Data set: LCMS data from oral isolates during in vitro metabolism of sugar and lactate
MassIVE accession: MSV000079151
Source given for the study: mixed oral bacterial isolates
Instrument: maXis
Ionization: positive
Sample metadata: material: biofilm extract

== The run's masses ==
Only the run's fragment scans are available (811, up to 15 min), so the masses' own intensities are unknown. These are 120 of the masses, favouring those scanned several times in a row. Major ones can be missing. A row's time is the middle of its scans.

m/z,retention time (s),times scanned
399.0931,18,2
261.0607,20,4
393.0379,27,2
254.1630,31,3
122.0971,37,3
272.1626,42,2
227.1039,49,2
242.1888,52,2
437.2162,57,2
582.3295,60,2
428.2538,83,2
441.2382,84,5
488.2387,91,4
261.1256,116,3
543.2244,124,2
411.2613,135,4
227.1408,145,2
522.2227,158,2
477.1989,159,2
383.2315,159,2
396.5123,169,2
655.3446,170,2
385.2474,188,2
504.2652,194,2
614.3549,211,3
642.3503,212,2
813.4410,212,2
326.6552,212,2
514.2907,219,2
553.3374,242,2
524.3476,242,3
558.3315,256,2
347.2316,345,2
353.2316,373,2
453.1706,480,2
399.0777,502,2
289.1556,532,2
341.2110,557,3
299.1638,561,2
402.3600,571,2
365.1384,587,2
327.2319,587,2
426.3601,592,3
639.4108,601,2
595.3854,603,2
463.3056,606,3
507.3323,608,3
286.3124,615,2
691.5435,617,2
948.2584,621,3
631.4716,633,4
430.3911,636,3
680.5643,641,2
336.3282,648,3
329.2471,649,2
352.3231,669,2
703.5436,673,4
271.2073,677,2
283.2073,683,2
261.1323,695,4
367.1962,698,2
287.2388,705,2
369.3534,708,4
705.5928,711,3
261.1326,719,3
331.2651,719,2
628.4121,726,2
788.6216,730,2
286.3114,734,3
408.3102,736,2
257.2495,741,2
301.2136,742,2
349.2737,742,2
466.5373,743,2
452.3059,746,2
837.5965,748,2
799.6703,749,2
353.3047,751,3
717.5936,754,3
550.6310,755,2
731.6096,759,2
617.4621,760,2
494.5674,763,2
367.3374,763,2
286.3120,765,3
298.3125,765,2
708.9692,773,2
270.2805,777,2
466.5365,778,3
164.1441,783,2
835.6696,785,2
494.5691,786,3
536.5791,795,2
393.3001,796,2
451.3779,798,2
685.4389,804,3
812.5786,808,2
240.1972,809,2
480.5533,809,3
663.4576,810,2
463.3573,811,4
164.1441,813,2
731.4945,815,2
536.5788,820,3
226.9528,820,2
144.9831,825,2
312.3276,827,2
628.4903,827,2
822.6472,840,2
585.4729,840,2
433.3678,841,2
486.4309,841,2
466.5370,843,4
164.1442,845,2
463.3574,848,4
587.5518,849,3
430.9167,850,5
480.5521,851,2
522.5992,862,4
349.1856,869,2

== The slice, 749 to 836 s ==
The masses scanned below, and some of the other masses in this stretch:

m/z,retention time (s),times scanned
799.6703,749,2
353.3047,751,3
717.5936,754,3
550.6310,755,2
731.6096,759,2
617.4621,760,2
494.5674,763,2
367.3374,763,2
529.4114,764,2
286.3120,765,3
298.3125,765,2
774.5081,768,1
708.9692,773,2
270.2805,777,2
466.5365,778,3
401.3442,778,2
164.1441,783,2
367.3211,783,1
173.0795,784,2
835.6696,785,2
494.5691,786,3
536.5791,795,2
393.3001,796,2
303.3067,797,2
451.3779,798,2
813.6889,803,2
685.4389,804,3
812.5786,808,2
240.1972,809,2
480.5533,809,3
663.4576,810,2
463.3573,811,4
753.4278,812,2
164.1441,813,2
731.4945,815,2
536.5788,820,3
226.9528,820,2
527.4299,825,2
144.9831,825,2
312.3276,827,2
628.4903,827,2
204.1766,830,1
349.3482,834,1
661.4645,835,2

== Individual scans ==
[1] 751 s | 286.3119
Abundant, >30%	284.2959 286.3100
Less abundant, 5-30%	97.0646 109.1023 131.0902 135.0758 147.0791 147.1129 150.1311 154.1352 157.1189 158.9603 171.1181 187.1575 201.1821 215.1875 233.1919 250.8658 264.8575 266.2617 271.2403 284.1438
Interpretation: Tentative composition C18H40NO+. This scan alone may not settle the call.

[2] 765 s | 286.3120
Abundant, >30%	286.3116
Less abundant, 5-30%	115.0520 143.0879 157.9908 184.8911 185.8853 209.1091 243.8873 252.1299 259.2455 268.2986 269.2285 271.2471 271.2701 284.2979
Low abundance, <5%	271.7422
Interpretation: Tentative composition C18H40NO+. This scan alone may not settle the call.

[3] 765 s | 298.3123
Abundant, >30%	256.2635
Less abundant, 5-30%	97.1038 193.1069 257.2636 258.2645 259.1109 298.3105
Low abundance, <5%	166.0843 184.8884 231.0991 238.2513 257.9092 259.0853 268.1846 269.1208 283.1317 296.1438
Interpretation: C19H40NO+; most likely C19H39NO as [M+H]+. No structure assigned. This scan alone may not settle the call. (p = 0.88).
Fragment ions:
  256.2635 = C16H34NO+ (loss of C3H6)
  298.3105 = precursor
Candidates for C19H39NO [M+H]+, with the chance of each:
  Hexadecanoic acid propylamide, CCCCCCCCCCCCCCCC(=O)NCCC: 0.14
  not listed: 0.86

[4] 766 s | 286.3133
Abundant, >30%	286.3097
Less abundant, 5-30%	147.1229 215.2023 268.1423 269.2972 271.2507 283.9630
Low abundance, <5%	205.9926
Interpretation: Tentative composition C18H40NO+. This scan alone may not settle the call.

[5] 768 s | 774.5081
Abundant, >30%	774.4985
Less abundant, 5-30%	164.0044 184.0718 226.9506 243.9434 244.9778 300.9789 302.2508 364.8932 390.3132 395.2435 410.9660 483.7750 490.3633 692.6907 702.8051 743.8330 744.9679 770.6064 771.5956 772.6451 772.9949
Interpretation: Lipid: PC 36:8 (C44H72NO8P, [M+H]+).
Fragment ions:
  184.0718 = C5H15NO4P+
  302.2508 = C20H32NO+
  774.4985 = precursor

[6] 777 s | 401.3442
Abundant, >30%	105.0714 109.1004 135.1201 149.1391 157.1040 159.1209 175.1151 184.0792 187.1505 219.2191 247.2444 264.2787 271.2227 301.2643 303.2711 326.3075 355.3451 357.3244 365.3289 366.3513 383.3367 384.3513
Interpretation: Mass differences fit C2H5NO2 to 326.3075. Small ions: 149.1391 C5H17N4O+.

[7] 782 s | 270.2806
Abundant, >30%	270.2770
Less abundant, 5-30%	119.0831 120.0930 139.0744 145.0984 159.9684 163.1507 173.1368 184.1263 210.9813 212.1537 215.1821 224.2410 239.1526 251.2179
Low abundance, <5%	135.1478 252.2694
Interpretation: Tentative composition C17H36NO+. This scan alone may not settle the call.

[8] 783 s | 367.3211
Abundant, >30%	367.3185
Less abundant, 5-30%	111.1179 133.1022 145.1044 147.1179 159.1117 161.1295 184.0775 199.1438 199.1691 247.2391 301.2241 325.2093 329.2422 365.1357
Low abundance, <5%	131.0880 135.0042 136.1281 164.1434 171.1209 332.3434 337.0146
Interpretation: Small ions: 111.1179 C8H15+.

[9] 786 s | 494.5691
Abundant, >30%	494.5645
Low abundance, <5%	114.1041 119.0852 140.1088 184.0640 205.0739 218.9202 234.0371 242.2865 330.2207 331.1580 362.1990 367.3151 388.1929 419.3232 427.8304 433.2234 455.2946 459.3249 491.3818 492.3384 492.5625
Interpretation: Tentative composition C34H72N+. This scan alone may not settle the call.

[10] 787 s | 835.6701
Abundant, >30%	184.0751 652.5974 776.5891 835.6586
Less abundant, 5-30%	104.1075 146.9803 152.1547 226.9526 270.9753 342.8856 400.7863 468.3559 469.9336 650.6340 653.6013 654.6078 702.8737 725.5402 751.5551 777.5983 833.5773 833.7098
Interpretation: Tentatively the lipid SM 44:4;O3 (C49H93N2O7P, [M+H-H2O]+). (p = 0.67).
Fragment ions:
  104.1075 = C5H14NO+
  468.3559 = C27H51NO3P+
  776.5891 = C46H83NO6P+ (loss of C3H9N)
  835.6586 = precursor

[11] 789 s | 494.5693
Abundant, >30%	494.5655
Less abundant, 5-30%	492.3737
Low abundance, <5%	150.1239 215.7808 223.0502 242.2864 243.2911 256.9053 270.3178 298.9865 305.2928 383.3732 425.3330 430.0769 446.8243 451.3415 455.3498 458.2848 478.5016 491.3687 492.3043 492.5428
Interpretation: Tentative composition C34H72N+. This scan alone may not settle the call.

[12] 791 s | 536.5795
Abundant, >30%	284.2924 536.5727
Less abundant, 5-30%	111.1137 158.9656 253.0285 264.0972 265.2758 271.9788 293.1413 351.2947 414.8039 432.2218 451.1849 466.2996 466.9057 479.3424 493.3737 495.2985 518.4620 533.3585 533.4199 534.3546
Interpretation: Tentative composition C36H74NO+. Some main peaks are unassigned, so the spectrum may be mixed.

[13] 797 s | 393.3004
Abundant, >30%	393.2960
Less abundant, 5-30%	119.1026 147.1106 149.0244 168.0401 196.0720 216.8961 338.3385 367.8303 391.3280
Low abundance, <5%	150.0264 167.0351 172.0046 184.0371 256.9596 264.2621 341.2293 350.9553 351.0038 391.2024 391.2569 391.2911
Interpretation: Tentative composition C22H42NaO4+. This scan alone may not settle the call.

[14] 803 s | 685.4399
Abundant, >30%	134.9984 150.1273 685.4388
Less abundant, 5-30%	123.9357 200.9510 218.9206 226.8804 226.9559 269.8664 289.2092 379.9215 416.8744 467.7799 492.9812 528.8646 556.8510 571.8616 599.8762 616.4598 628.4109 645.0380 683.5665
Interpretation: Ion formula C42H63NaO4P+; adduct and structure open. This ion alone may not settle the call. Some main peaks are unassigned, so the spectrum may be mixed.

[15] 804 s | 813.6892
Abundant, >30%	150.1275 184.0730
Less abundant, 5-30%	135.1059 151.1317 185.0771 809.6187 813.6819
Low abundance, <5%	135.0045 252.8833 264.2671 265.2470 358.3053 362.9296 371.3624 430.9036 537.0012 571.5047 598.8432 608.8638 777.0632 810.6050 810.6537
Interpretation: Likely the lipid SM 42:2;O2 (C47H93N2O6P, [M+H]+). (p = 0.74).
Fragment ions:
  150.1275 = C10H16N+
  184.0730 = C5H15NO4P+
  813.6819 = precursor

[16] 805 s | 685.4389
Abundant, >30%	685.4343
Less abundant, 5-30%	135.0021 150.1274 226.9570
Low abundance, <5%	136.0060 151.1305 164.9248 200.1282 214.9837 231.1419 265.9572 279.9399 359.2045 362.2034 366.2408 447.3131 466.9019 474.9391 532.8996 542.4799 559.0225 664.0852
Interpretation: Ion formula C42H63NaO4P+; adduct and structure open. This ion alone may not settle the call.

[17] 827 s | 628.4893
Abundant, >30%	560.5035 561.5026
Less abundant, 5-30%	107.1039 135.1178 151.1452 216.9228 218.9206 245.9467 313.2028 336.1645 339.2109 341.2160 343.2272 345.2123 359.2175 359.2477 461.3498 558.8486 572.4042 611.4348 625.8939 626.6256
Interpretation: Small ions: 135.1178 C10H15+.

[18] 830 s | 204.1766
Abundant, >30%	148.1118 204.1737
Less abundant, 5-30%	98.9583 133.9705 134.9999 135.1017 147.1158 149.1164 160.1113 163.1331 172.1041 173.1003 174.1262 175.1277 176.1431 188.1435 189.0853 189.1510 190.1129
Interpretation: Tentative composition C14H22N+. (p = 0.70).
Fragment ions:
  147.1158 = C11H15+ (loss of C3H7N)
  148.1118 = C10H14N+ (loss of C4H8)
  160.1113 = C11H14N+ (loss of C3H8)
  174.1262 = C12H16N+ (loss of C2H6)
  176.1431 = C12H18N+ (loss of C2H4)
  188.1435 = C13H18N+ (loss of CH4)
  204.1737 = precursor

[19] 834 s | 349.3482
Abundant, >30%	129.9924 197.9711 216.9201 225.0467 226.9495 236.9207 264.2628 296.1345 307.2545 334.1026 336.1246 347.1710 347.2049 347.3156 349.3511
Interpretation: Tentative composition C24H45O+. This ion alone may not settle the call.

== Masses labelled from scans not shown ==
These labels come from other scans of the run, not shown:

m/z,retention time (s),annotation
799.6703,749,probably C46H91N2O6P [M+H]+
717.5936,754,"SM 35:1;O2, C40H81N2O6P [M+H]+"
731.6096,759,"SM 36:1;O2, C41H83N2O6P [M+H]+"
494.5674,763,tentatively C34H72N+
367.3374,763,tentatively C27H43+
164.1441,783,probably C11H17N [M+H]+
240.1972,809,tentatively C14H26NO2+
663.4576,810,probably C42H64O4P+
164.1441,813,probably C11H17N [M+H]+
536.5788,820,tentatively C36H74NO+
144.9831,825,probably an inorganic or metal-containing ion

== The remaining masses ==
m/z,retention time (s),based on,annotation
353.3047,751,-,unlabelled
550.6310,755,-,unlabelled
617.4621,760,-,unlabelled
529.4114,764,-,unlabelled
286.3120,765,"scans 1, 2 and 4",tentatively C18H40NO+
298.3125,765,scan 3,probably C19H39NO [M+H]+
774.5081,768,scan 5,"PC 36:8, C44H72NO8P [M+H]+"
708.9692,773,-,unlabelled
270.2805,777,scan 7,tentatively C17H36NO+
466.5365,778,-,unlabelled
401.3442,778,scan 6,unlabelled
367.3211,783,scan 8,unlabelled
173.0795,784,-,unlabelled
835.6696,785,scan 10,"tentatively SM 44:4;O3, C49H93N2O7P [M+H-H2O]+"
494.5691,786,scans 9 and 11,tentatively C34H72N+
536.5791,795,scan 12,tentatively C36H74NO+ (the spectrum may be mixed)
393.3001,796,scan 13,tentatively C22H42NaO4+
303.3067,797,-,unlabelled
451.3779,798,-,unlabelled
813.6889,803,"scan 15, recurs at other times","likely SM 42:2;O2, C47H93N2O6P [M+H]+ (perhaps background, or a peak's tail)"
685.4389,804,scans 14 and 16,probably C42H63NaO4P+ (the spectrum may be mixed)
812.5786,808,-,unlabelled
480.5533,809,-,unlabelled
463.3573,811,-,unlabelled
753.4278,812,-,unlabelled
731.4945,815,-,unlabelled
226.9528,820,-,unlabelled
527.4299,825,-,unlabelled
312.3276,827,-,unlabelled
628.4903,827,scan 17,unlabelled
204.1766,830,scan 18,tentatively C14H22N+
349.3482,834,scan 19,tentatively C24H45O+
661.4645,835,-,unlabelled